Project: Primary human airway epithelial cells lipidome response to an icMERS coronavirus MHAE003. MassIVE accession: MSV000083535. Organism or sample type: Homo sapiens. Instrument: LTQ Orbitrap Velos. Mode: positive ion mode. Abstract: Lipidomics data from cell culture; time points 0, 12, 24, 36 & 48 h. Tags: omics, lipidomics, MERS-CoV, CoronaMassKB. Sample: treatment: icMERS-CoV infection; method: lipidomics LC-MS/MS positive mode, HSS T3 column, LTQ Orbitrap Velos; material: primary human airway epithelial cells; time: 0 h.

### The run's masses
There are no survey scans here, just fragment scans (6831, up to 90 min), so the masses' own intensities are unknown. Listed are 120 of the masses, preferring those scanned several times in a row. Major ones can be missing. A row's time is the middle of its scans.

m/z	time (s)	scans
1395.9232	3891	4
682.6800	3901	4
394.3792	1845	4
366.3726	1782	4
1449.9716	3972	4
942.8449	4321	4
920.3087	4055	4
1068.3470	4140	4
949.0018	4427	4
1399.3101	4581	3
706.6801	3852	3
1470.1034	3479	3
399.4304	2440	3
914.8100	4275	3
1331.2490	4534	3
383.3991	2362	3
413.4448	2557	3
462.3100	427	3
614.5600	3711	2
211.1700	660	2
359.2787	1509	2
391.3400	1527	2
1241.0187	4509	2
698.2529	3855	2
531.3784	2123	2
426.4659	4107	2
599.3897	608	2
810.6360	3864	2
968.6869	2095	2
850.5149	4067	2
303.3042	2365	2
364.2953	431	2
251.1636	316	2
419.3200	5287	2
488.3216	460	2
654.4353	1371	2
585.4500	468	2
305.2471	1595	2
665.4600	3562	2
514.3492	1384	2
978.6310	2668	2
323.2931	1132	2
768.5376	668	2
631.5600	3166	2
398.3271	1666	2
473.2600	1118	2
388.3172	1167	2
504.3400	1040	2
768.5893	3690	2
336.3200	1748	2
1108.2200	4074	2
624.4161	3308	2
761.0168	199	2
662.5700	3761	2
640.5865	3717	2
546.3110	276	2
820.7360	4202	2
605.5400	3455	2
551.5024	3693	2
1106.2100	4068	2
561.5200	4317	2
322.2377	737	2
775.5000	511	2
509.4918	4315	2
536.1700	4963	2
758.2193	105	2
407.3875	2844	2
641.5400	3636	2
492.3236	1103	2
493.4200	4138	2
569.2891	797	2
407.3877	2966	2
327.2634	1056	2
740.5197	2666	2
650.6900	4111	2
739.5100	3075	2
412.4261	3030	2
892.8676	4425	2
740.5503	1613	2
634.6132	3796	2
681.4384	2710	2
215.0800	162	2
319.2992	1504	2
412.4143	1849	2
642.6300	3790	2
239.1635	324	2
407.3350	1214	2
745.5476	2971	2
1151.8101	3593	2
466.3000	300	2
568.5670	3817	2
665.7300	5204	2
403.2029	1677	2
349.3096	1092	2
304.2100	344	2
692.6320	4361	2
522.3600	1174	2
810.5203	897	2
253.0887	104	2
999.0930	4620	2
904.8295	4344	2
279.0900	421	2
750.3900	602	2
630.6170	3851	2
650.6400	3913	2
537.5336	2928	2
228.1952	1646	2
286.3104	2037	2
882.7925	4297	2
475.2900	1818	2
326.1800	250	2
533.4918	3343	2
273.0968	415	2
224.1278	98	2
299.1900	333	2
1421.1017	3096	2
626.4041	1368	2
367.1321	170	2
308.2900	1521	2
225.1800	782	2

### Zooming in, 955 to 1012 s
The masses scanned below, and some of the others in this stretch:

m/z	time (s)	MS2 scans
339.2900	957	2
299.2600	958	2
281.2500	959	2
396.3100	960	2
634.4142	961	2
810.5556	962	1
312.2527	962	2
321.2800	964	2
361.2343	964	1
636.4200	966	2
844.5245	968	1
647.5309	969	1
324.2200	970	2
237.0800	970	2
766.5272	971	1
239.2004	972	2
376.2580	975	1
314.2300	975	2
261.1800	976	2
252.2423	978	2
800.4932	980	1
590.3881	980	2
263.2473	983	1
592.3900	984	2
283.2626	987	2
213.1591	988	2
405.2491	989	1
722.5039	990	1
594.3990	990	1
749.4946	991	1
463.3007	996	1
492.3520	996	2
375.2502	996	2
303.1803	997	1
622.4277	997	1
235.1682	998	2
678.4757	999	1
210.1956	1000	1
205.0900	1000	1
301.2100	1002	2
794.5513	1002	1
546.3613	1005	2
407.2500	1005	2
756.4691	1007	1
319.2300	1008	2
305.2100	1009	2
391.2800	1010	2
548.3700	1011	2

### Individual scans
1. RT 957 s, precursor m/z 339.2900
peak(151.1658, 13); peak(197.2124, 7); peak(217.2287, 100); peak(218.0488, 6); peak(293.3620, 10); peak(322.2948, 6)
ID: Composition C21H39O3+; not identified further. This scan alone may not settle the call. Some main peaks are unassigned, so the spectrum may be mixed.

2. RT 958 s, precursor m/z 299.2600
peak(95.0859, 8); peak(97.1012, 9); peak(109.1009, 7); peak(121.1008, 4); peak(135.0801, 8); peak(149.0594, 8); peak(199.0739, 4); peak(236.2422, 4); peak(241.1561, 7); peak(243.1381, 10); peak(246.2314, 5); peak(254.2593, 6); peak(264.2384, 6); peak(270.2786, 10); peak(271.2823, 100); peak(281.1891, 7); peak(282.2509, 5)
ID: By mass alone: 97.1012 C7H13+, 95.0859 C7H11+. No confident formula. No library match.

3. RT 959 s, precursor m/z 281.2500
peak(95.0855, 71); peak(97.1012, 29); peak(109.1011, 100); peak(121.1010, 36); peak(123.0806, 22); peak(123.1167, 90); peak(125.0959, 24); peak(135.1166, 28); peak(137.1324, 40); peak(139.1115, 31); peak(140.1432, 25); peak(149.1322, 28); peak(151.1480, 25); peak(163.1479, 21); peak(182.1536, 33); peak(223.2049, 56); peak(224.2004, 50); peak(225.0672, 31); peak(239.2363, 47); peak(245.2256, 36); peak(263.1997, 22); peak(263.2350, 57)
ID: No confident formula. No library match.

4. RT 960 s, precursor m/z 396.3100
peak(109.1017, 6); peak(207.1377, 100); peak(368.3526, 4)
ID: Composition C23H42NO4+; not identified further.
Fragment ions: 109.1017 = C8H13+; 207.1377 = C13H19O2+

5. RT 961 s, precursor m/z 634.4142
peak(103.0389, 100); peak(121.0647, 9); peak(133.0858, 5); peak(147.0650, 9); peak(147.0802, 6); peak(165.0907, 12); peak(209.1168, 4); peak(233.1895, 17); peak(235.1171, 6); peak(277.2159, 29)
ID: Likely formula C32H56O11 ([M+NH4]+, ion C32H60NO11+).
Possible structures for C32H56O11 [M+NH4]+ (probability): 0.16 CC(C)(C)CC(C)(C)c1ccc(OCCOCCOCCOCCOCCOCCOCCOCCOCC(=O)O)cc1 (in silico); 0.07 CCCCCCCCc1ccc(OCCOCCOCCOCCOCCOCCOCCOCCOCC(=O)O)cc1; 0.04 CCCCCCCCc1ccccc1OCCOCCOCCOCCOCCOCCOCCOCCOCC(=O)O; 0.73 other
Fragment ions: 103.0389 = C4H7O3+; 121.0647 = C8H9O+; 133.0858 = C6H13O3+; 147.0650 = C6H11O4+; 147.0802 = C10H11O+; 165.0907 = C10H13O2+; 209.1168 = C12H17O3+; 233.1895 = C16H25O+; 235.1171 = C10H19O6+; 277.2159 = C18H29O2+

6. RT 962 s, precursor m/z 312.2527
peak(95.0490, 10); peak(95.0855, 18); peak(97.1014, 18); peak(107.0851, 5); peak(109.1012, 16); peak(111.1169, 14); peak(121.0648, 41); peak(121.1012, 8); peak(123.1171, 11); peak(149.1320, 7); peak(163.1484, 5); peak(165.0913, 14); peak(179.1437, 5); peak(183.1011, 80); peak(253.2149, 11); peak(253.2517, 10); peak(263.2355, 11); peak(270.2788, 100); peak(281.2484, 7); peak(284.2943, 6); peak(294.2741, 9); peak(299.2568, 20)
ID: Best ion formula, uncertain: C18H34NO3+. This scan alone may not settle the call.
Fragment ions: 95.0490 = C6H7O+; 95.0855 = C7H11+; 97.1014 = C7H13+; 107.0851 = C8H11+; 109.1012 = C8H13+; 111.1169 = C8H15+; 121.0648 = C8H9O+; 121.1012 = C9H13+; 123.1171 = C9H15+; 149.1320 = C11H17+; 163.1484 = C12H19+; 165.0913 = C10H13O2+; 179.1437 = C12H19O+; 183.1011 = C10H15O3+; 253.2149 = C16H29O2+ (loss of C2H5NO); 253.2517 = C17H33O+ (loss of CHNO2)

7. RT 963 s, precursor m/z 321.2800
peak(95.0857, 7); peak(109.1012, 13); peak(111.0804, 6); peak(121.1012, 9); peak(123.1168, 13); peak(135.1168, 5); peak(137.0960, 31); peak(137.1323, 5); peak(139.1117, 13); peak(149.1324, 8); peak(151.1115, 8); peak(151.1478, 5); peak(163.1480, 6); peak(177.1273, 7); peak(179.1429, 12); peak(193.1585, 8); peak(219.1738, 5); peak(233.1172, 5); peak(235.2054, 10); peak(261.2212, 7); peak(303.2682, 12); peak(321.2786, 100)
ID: Likely formula C21H36O2 ([M+H]+, ion C21H37O2+).
Fragment ions: 95.0857 = C7H11+; 109.1012 = C8H13+; 111.0804 = C7H11O+; 121.1012 = C9H13+; 123.1168 = C9H15+; 135.1168 = C10H15+; 137.0960 = C9H13O+; 137.1323 = C10H17+; 139.1117 = C9H15O+; 149.1324 = C11H17+; 151.1115 = C10H15O+; 151.1478 = C11H19+; 163.1480 = C12H19+; 177.1273 = C12H17O+; 179.1429 = C12H19O+; 193.1585 = C13H21O+; 219.1738 = C15H23O+; 235.2054 = C16H27O+ (loss of C5H10O); 261.2212 = C18H29O+ (loss of C3H8O); 303.2682 = C21H35O+ (loss of H2O); 321.2786 = precursor

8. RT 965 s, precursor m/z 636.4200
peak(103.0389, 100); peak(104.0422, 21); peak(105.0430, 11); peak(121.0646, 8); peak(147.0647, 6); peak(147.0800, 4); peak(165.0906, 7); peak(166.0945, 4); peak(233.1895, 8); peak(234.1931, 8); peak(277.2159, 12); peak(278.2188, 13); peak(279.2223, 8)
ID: Best ion formula, uncertain: C32H60NO11+. The selected precursor is its M+2 isotope peak.

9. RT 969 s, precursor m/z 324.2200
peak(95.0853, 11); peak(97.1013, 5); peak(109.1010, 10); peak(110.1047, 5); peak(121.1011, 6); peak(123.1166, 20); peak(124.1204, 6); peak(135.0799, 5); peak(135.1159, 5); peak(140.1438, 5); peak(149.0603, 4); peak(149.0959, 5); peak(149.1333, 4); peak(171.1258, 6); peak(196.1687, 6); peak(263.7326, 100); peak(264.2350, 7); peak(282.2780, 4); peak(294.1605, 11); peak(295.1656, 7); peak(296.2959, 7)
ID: By mass alone: 140.1438 C9H18N+, 123.1166 C9H15+, 121.1011 C9H13+, 109.1010 C8H13+, 97.1013 C7H13+, 95.0853 C7H11+. No confident formula. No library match.

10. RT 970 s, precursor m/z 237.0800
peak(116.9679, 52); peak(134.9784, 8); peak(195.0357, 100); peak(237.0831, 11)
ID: Best ion formula, uncertain: C10H13N4OS+. This scan alone may not settle the call. Some main peaks are unassigned, so the spectrum may be mixed.

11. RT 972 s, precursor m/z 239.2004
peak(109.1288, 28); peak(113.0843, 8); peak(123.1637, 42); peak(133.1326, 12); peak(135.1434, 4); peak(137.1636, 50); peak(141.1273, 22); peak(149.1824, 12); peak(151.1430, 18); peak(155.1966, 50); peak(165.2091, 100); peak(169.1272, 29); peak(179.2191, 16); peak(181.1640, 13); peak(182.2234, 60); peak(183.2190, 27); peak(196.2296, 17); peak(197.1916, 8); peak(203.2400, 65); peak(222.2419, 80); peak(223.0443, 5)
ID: Best ion formula, uncertain: C15H27O2+. This scan alone may not settle the call. Some main peaks are unassigned, so the spectrum may be mixed.

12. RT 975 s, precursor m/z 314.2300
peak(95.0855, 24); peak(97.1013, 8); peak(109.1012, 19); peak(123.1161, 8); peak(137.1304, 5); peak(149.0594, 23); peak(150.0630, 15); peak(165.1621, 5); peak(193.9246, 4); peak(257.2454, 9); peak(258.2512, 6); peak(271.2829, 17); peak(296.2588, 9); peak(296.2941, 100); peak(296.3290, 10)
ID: By mass alone: 123.1161 C9H15+, 109.1012 C8H13+, 97.1013 C7H13+, 95.0855 C7H11+. No confident formula. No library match.

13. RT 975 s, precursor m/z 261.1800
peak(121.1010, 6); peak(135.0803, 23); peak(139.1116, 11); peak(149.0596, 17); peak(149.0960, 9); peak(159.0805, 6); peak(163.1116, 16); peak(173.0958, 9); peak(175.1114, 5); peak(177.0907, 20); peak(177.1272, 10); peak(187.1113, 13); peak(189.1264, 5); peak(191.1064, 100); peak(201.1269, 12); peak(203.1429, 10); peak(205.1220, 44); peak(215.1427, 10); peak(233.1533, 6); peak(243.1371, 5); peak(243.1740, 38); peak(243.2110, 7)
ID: By mass alone: 139.1116 C9H15O+. No confident formula. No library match.

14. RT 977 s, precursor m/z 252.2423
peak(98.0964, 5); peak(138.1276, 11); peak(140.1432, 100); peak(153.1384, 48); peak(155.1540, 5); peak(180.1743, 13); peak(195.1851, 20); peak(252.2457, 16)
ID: Likely formula C15H29N3 ([M+H]+, ion C15H30N3+).
Fragment ions: 98.0964 = C6H12N+; 138.1276 = C9H16N+; 140.1432 = C9H18N+; 153.1384 = C9H17N2+ (loss of C6H13N); 155.1540 = C9H19N2+ (loss of C6H11N); 180.1743 = C12H22N+ (loss of C3H8N2); 195.1851 = C12H23N2+ (loss of C3H7N); 252.2457 = precursor

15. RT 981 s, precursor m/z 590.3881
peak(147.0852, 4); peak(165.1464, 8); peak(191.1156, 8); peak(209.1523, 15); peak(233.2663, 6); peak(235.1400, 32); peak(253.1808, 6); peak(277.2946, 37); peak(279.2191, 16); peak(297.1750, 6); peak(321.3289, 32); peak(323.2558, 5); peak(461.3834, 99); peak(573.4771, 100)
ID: Composition C30H56NO10+; not identified further. This scan alone may not settle the call. Some main peaks are unassigned, so the spectrum may be mixed.

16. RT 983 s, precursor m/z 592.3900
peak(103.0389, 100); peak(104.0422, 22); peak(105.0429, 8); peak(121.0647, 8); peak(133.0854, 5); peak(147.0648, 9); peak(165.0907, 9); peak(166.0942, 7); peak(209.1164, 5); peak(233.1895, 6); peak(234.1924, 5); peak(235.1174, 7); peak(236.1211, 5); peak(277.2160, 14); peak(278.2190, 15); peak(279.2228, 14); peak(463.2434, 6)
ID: By mass alone: 121.0647 C8H9O+, 103.0389 C4H7O3+. No confident formula. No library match.

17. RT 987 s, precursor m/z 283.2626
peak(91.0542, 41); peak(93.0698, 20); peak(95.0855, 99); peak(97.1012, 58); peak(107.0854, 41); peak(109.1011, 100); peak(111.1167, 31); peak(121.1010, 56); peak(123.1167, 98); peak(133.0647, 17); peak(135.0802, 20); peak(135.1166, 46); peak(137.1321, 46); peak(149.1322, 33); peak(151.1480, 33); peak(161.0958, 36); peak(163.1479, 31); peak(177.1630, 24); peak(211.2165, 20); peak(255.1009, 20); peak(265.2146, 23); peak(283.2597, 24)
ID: Composition C18H35O2+; not identified further.
Fragment ions: 91.0542 = C7H7+; 93.0698 = C7H9+; 95.0855 = C7H11+; 97.1012 = C7H13+; 107.0854 = C8H11+; 109.1011 = C8H13+; 111.1167 = C8H15+; 121.1010 = C9H13+; 123.1167 = C9H15+; 135.1166 = C10H15+; 137.1321 = C10H17+; 149.1322 = C11H17+; 151.1480 = C11H19+; 283.2597 = precursor

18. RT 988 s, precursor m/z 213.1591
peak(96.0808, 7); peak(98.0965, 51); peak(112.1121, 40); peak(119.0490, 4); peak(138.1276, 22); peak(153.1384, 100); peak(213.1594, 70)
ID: Likely formula C11H20N2O2 ([M+H]+, ion C11H21N2O2+).
Fragment ions: 96.0808 = C6H10N+; 98.0965 = C6H12N+; 112.1121 = C7H14N+; 138.1276 = C9H16N+ (loss of C2H5NO2); 153.1384 = C9H17N2+ (loss of C2H4O2); 213.1594 = precursor

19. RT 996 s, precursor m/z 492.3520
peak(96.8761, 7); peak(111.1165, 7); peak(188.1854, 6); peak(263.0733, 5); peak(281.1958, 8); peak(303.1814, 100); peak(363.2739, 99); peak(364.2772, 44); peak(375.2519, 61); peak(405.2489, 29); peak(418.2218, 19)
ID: Formula candidates: C25H50NO8+, score 0.78. Assuming C25H50NO8+: assigned product ions: 405.2489 C20H37O8+, 375.2519 C23H35O4+, 363.2739 C19H39O6+, 303.1814 C15H27O6+, 281.1958 C13H29O6+, 111.1165 C8H15+. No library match.

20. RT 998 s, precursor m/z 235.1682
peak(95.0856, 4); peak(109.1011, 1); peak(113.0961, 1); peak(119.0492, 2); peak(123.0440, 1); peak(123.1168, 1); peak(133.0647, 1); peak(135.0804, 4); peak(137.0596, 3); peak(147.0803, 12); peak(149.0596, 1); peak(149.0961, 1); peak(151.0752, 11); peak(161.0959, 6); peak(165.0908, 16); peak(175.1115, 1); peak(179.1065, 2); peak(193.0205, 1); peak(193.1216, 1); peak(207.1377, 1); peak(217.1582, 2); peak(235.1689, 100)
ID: Likely formula C15H22O2 ([M+H]+, ion C15H23O2+).
Fragment ions: 95.0856 = C7H11+; 109.1011 = C8H13+; 113.0961 = C7H13O+; 119.0492 = C8H7O+; 123.0440 = C7H7O2+; 123.1168 = C9H15+; 133.0647 = C9H9O+; 135.0804 = C9H11O+; 137.0596 = C8H9O2+ (loss of C7H14); 147.0803 = C10H11O+ (loss of C5H12O); 149.0596 = C9H9O2+ (loss of C6H14); 149.0961 = C10H13O+ (loss of C5H10O); 151.0752 = C9H11O2+ (loss of C6H12); 161.0959 = C11H13O+ (loss of C4H10O); 165.0908 = C10H13O2+ (loss of C5H10); 175.1115 = C12H15O+ (loss of C3H8O); 179.1065 = C11H15O2+ (loss of C4H8); 193.1216 = C12H17O2+ (loss of C3H6); 207.1377 = C13H19O2+ (loss of C2H4); 217.1582 = C15H21O+ (loss of H2O); 235.1689 = precursor

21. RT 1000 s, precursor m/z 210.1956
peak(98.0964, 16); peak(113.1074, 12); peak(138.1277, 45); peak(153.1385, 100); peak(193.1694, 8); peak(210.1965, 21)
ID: Likely formula C12H23N3 ([M+H]+, ion C12H24N3+).
Fragment ions: 98.0964 = C6H12N+; 113.1074 = C6H13N2+ (loss of C6H11N); 138.1277 = C9H16N+ (loss of C3H8N2); 153.1385 = C9H17N2+ (loss of C3H7N); 193.1694 = C12H21N2+ (loss of NH3); 210.1965 = precursor

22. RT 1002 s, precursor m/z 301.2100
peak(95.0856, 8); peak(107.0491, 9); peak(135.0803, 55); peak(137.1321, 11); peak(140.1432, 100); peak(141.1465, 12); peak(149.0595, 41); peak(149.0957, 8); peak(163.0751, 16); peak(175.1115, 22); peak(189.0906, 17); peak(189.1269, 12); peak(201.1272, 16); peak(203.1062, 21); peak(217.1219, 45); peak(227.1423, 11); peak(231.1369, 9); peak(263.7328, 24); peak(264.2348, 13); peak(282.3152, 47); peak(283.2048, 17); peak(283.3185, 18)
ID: By mass alone: 137.1321 C10H17+, 95.0856 C7H11+. No confident formula. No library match.

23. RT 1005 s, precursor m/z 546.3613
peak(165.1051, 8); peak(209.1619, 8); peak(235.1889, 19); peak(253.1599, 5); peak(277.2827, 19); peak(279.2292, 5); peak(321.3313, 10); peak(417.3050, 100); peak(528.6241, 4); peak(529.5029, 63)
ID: Composition C28H52NO9+; not identified further. This scan alone may not settle the call.

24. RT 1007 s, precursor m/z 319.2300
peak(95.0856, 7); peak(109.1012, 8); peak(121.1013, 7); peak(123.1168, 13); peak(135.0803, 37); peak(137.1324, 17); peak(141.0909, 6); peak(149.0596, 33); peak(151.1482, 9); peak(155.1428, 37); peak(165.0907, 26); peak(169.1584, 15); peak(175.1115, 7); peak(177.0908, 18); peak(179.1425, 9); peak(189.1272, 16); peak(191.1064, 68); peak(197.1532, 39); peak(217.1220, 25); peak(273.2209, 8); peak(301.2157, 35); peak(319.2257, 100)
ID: By mass alone: 109.1012 C8H13+, 95.0856 C7H11+. No confident formula. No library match.

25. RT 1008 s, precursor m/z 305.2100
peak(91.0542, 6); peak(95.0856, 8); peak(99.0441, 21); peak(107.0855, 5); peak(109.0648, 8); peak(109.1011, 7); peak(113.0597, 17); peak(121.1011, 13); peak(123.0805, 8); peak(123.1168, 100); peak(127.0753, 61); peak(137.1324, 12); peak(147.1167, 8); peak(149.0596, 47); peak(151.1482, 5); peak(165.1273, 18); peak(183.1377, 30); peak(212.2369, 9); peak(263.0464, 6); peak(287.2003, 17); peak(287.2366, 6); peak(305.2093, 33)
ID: Composition C19H29O3+; not identified further.
Fragment ions: 91.0542 = C7H7+; 95.0856 = C7H11+; 99.0441 = C5H7O2+; 107.0855 = C8H11+; 109.0648 = C7H9O+; 109.1011 = C8H13+; 113.0597 = C6H9O2+; 121.1011 = C9H13+; 123.0805 = C8H11O+; 123.1168 = C9H15+; 127.0753 = C7H11O2+; 137.1324 = C10H17+; 147.1167 = C11H15+; 149.0596 = C9H9O2+; 151.1482 = C11H19+; 165.1273 = C11H17O+; 183.1377 = C11H19O2+; 287.2003 = C19H27O2+ (loss of H2O); 305.2093 = precursor

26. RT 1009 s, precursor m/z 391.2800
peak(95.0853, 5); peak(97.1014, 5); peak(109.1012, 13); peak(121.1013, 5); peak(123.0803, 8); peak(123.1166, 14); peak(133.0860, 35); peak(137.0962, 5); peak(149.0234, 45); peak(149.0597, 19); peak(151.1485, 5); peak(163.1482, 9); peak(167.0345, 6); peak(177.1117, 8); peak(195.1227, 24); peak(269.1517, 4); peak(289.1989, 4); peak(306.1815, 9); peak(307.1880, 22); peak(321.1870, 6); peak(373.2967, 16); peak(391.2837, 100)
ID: By mass alone: 163.1482 C12H19+, 151.1485 C11H19+, 137.0962 C9H13O+, 133.0860 C6H13O3+, 123.1166 C9H15+, 123.0803 C8H11O+, 121.1013 C9H13+, 109.1012 C8H13+, 97.1014 C7H13+, 95.0853 C7H11+. Commonly read as 133.0860 (polyethylene glycol unit), though other structures fit. No confident formula. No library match.

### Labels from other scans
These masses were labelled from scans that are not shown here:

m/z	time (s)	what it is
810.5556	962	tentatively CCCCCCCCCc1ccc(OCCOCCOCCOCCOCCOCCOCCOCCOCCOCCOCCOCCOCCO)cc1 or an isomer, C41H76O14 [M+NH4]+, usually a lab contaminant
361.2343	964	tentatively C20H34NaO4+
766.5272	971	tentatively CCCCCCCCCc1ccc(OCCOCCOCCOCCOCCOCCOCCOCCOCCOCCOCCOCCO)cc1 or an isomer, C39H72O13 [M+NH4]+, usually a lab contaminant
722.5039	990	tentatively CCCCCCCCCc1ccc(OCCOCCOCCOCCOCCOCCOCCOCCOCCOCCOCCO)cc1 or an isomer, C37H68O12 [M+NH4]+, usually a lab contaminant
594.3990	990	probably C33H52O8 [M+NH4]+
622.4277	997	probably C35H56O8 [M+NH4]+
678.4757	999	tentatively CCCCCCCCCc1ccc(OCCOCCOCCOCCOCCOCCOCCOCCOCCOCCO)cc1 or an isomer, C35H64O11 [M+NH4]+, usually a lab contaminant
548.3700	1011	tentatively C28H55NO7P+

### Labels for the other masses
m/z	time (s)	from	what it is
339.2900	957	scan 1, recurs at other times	probably C21H39O3+ (the spectrum may be mixed) (perhaps background, or a peak's tail)
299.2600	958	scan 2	not assigned
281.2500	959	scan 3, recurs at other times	not assigned (perhaps background, or a peak's tail)
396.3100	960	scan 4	C23H42NO4+
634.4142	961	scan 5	probably C32H56O11 [M+NH4]+, in a PEG-type series, so probably a contaminant
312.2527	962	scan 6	tentatively C18H34NO3+
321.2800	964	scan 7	probably C21H36O2 [M+H]+
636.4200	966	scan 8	perhaps an isotope peak of C32H60NO11+
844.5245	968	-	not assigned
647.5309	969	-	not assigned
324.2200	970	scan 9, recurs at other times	not assigned (perhaps background, or a peak's tail)
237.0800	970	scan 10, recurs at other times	tentatively C10H13N4OS+ (the spectrum may be mixed) (perhaps background, or a peak's tail)
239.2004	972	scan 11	tentatively C15H27O2+ (the spectrum may be mixed)
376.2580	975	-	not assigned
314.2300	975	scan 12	not assigned
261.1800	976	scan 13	not assigned
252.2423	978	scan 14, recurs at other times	probably C15H29N3 [M+H]+ (perhaps background, or a peak's tail)
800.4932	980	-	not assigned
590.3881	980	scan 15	probably C30H56NO10+ (the spectrum may be mixed), in a PEG-type series, so probably a contaminant
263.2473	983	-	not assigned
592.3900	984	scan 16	not assigned
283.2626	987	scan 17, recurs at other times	C18H35O2+ (perhaps background, or a peak's tail)
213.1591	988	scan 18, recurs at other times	probably C11H20N2O2 [M+H]+ (perhaps background, or a peak's tail)
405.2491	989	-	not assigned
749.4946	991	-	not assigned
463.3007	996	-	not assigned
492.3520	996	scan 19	not assigned
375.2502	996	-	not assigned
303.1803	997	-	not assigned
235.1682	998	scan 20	probably C15H22O2 [M+H]+
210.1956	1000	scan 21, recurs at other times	probably C12H23N3 [M+H]+ (perhaps background, or a peak's tail)
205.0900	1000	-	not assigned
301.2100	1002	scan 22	not assigned
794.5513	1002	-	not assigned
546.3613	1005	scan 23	probably C28H52NO9+, in a PEG-type series, so probably a contaminant
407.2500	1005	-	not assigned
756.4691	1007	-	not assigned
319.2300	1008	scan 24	not assigned
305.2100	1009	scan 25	C19H29O3+
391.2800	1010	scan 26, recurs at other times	not assigned (perhaps background, or a peak's tail)